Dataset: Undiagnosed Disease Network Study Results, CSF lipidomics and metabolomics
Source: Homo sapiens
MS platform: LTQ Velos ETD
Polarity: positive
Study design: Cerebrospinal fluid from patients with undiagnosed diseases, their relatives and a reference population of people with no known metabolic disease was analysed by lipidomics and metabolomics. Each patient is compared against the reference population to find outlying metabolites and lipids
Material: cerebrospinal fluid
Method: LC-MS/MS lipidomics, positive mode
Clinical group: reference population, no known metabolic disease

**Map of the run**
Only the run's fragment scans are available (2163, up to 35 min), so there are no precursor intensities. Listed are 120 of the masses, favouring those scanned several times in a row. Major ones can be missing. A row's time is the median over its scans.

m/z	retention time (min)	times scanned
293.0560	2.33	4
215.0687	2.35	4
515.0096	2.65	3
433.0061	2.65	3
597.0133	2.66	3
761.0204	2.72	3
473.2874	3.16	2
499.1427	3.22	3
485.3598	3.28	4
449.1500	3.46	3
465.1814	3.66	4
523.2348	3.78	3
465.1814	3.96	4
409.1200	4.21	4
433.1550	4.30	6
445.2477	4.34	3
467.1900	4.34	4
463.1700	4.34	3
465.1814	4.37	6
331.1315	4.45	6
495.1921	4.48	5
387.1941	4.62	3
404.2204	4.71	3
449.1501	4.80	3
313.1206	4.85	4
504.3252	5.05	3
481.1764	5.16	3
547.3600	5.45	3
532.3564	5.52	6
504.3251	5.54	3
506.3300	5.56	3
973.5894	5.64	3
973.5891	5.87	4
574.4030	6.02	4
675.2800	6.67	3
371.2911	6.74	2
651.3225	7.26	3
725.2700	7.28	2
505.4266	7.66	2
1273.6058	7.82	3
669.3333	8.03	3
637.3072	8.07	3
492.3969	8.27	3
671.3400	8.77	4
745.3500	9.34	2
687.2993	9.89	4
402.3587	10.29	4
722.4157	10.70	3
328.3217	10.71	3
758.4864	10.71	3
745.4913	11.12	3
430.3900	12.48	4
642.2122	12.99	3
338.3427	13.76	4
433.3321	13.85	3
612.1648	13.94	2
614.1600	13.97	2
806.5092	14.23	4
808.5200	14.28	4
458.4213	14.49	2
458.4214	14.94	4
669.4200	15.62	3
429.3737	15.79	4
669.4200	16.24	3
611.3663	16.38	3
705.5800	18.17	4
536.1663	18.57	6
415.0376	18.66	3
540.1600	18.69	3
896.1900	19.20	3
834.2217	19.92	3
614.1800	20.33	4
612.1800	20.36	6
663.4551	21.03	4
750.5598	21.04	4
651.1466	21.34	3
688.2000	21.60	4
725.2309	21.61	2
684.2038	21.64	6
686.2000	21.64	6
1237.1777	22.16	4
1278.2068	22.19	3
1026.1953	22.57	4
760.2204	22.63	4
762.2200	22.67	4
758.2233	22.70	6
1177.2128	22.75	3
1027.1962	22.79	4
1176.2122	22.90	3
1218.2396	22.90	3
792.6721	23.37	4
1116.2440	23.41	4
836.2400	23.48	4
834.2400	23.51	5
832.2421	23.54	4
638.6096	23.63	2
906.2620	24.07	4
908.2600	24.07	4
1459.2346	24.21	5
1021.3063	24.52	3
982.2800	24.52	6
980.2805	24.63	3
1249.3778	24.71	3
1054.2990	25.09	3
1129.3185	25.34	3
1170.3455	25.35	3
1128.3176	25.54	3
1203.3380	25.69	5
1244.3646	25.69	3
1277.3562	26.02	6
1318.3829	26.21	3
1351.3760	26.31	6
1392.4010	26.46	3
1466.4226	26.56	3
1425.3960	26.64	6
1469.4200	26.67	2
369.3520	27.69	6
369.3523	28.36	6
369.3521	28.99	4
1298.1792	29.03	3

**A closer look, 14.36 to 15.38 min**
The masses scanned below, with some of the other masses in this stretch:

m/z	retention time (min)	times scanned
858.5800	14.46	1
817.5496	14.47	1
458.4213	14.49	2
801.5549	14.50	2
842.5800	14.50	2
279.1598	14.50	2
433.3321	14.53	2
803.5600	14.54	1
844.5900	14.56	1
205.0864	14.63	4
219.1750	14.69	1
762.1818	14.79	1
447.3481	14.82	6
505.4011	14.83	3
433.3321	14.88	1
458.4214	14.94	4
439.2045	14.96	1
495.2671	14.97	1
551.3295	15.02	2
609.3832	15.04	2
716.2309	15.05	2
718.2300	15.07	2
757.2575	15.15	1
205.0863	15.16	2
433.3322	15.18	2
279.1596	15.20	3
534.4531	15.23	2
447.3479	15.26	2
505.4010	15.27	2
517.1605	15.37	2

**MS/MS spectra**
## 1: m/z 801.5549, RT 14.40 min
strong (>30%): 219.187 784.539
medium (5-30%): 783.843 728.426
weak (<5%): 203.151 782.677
Tentatively Irganox 3114, CC(C)(C)c1cc(Cn2c(=O)n(Cc3cc(C(C)(C)C)c(O)c(C(C)(C)C)c3)c(=O)n(Cc3cc(C(C)(C)C)c(O)c(C(C)(C)C)c3)c2=O)cc(C(C)(C)C)c1O (C48H69N3O6, [M+NH4]+). This scan alone may not settle the call. Estimated probability 0.57.
Ranked candidates for C48H69N3O6 [M+NH4]+:
  Irganox 3114, CC(C)(C)c1cc(Cn2c(=O)n(Cc3cc(C(C)(C)C)c(O)c(C(C)(C)C)c3)c(=O)n(Cc3cc(C(C)(C)C)c(O)c(C(C)(C)C)c3)c2=O)cc(C(C)(C)C)c1O 0.57
  none of these 0.43
Peak assignments:
  203.151 = C8H19N4O2+
  219.187 = C14H23N2+

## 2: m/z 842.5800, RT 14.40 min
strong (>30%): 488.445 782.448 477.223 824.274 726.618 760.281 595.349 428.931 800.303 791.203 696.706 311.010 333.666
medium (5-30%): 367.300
Ion formula probably C50H76N5O6+. This ion alone may not settle the call.

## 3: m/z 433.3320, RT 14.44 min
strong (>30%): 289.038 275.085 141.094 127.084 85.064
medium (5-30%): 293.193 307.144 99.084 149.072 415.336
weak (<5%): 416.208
Ion formula probably C27H45O4+. This scan alone may not settle the call. Some main peaks are unassigned, so the spectrum may be mixed.

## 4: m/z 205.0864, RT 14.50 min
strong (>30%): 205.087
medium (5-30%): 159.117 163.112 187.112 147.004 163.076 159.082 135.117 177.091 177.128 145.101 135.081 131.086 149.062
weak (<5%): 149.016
Ion formula probably C12H13O3+. This scan alone may not settle the call.

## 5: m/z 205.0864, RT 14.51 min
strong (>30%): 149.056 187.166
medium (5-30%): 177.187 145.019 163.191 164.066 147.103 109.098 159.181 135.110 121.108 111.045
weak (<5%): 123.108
Ion formula probably C12H13O3+. This scan alone may not settle the call. Some main peaks are unassigned, so the spectrum may be mixed.

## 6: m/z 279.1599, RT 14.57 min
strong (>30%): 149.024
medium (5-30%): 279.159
C16H23O4+; most likely C16H22O4 as [M+H]+. No structure assigned. Estimated probability 0.83. Likely class: Benzene and substituted derivatives.
Ranked candidates for C16H22O4 [M+H]+:
  Dibutyl phthalate, CCCCOC(=O)c1ccccc1C(=O)OCCCC 0.34
  Octyl hydrogen phthalate, CCCCCCCCOC(=O)c1ccccc1C(=O)O 0.06
  Diisobutyl phthalate, CC(C)COC(=O)c1ccccc1C(=O)OCC(C)C 0.06
  none of these 0.54
Peak assignments:
  149.024 = C8H5O3+
  279.159 = C16H23O4+ precursor

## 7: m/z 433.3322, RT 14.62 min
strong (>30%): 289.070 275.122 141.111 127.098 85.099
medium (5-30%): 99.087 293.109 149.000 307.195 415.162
Composition C27H45O4+; not identified further. This scan alone may not settle the call. Some main peaks are unassigned, so the spectrum may be mixed.

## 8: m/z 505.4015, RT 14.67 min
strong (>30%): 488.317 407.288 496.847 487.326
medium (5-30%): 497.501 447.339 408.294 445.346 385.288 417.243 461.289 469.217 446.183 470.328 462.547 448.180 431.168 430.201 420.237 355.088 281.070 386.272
Ion formula probably C30H53N2O4+. This scan alone may not settle the call.

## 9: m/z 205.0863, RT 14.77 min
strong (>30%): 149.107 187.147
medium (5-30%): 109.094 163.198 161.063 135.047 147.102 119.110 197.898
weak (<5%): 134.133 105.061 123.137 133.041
Ion formula probably C12H13O3+. This scan alone may not settle the call. Some main peaks are unassigned, so the spectrum may be mixed.

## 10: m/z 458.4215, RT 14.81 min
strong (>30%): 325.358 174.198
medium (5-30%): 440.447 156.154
Composition C27H56NO4+; not identified further. This scan alone may not settle the call.

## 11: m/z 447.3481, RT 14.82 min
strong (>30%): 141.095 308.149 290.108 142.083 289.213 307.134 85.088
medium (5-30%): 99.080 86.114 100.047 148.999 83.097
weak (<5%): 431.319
Ion formula probably C28H47O4+. This scan alone may not settle the call. Some main peaks are unassigned, so the spectrum may be mixed.

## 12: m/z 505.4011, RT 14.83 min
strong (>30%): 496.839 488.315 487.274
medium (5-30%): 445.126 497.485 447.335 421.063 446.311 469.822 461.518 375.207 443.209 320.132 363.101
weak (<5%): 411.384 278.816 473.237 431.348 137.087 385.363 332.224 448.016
Ion formula probably C30H53N2O4+. This scan alone may not settle the call. Some main peaks are unassigned, so the spectrum may be mixed.

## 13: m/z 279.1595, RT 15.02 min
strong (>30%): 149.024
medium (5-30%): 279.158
C16H23O4+; most likely C16H22O4 as [M+H]+. No structure assigned. Estimated probability 0.91. Likely class: Benzene and substituted derivatives.
Peak assignments:
  149.024 = C8H5O3+
  279.158 = C16H23O4+ precursor

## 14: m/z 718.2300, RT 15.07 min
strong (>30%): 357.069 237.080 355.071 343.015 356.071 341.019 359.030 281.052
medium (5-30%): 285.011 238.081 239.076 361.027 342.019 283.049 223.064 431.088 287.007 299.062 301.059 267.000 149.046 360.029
By mass alone: 149.046 C6H5N4O+.

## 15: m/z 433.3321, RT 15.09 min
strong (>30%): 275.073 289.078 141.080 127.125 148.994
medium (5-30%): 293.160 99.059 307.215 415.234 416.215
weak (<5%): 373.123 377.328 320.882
Ion formula probably C27H45O4+. This scan alone may not settle the call. Some main peaks are unassigned, so the spectrum may be mixed.

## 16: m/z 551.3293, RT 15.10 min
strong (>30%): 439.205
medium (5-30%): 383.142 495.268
Tentatively bis(2,4-ditert-butylphenyl) phenyl phosphate, CC(C)(C)c1ccc(OP(=O)(Oc2ccccc2)Oc2ccc(C(C)(C)C)cc2C(C)(C)C)c(C(C)(C)C)c1 (C34H47O4P, [M+H]+). Estimated probability 0.55. Likely class: Organic phosphoric acids and derivatives.
Ranked candidates for C34H47O4P [M+H]+:
  bis(2,4-ditert-butylphenyl) phenyl phosphate, CC(C)(C)c1ccc(OP(=O)(Oc2ccccc2)Oc2ccc(C(C)(C)C)cc2C(C)(C)C)c(C(C)(C)C)c1 0.55
  none of these 0.45
Peak assignments:
  383.142 = C22H24O4P+
  439.205 = C26H32O4P+
  495.268 = C30H40O4P+

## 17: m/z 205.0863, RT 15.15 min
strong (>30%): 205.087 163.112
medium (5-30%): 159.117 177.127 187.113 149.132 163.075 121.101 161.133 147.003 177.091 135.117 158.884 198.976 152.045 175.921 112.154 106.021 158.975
Ion formula probably C12H13O3+. This scan alone may not settle the call.

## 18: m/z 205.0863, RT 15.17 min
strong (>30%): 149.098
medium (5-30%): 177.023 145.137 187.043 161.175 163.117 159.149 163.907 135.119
Ion formula probably C12H13O3+. This scan alone may not settle the call. Some main peaks are unassigned, so the spectrum may be mixed.

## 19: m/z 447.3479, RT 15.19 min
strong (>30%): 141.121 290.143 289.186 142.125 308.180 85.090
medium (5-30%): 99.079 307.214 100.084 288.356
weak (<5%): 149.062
Ion formula probably C28H47O4+. This scan alone may not settle the call. Some main peaks are unassigned, so the spectrum may be mixed.

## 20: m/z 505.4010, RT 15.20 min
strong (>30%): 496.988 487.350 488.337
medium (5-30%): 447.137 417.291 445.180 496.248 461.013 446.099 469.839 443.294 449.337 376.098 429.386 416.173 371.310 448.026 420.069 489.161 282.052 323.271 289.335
Ion formula probably C30H53N2O4+. This scan alone may not settle the call. Some main peaks are unassigned, so the spectrum may be mixed.

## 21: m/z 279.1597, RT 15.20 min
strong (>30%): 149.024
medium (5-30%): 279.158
[M+H]+ of C16H22O4; a weak lead is Dibutyl phthalate, CCCCOC(=O)c1ccccc1C(=O)OCCCC or something close to it. Estimated probability 0.52. Likely class: Benzene and substituted derivatives.
Peak assignments:
  149.024 = C8H5O3+
  279.158 = C16H23O4+ precursor

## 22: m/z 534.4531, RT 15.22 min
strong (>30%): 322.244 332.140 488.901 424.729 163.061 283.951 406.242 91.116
Ion formula probably C33H60NO4+. This scan alone may not settle the call. Some main peaks are unassigned, so the spectrum may be mixed.

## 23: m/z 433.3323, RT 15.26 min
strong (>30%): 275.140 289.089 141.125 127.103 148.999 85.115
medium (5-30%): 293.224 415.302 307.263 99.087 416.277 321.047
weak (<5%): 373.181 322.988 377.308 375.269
Ion formula probably C27H45O4+. Some main peaks are unassigned, so the spectrum may be mixed.

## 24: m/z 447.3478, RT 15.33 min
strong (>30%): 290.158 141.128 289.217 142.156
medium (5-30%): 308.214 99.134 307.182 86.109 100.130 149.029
Composition C28H47O4+; not identified further. Some main peaks are unassigned, so the spectrum may be mixed.

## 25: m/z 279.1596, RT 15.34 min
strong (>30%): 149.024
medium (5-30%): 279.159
C16H23O4+; most likely C16H22O4 as [M+H]+. No structure assigned. Estimated probability 0.89. Likely class: Benzene and substituted derivatives.
Ranked candidates for C16H22O4 [M+H]+:
  Dibutyl phthalate, CCCCOC(=O)c1ccccc1C(=O)OCCCC 0.25
  Diisobutyl phthalate, CC(C)COC(=O)c1ccccc1C(=O)OCC(C)C 0.06
  Octyl hydrogen phthalate, CCCCCCCCOC(=O)c1ccccc1C(=O)O 0.06
  none of these 0.63
Peak assignments:
  149.024 = C8H5O3+
  279.159 = C16H23O4+ precursor

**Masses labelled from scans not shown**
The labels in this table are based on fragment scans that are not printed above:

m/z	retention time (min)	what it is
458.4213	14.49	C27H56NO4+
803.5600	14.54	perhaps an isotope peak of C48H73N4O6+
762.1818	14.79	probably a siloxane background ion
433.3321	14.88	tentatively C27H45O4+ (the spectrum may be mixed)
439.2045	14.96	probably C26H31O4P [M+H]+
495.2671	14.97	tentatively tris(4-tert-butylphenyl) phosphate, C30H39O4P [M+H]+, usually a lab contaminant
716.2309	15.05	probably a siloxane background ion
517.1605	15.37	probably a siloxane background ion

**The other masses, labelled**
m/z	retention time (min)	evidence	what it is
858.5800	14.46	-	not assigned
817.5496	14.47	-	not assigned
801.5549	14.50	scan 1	tentatively Irganox 3114, C48H69N3O6 [M+NH4]+, usually a lab contaminant
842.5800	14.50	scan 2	tentatively C50H76N5O6+
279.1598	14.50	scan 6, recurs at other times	probably C16H22O4 [M+H]+ (perhaps background, or a peak's tail)
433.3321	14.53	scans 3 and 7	tentatively C27H45O4+ (the spectrum may be mixed)
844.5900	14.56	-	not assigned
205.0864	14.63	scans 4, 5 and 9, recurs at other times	tentatively C12H13O3+ (perhaps background, or a peak's tail)
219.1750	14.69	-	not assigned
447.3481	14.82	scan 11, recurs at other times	tentatively C28H47O4+ (the spectrum may be mixed) (perhaps background, or a peak's tail)
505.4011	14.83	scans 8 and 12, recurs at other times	tentatively C30H53N2O4+ (perhaps background, or a peak's tail)
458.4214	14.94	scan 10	probably C27H56NO4+
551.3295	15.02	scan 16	tentatively bis(2,4-ditert-butylphenyl) phenyl phosphate, C34H47O4P [M+H]+, usually a lab contaminant
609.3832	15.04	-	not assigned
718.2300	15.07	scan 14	not assigned
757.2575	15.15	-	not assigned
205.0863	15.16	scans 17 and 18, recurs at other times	tentatively C12H13O3+ (perhaps background, or a peak's tail)
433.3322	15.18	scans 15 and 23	tentatively C27H45O4+ (the spectrum may be mixed)
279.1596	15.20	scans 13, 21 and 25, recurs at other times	tentatively Dibutyl phthalate or an isomer, C16H22O4 [M+H]+, usually a lab contaminant (perhaps background, or a peak's tail)
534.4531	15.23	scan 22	tentatively C33H60NO4+ (the spectrum may be mixed)
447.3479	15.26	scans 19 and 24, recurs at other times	tentatively C28H47O4+ (the spectrum may be mixed) (perhaps background, or a peak's tail)
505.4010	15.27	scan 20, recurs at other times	tentatively C30H53N2O4+ (the spectrum may be mixed) (perhaps background, or a peak's tail)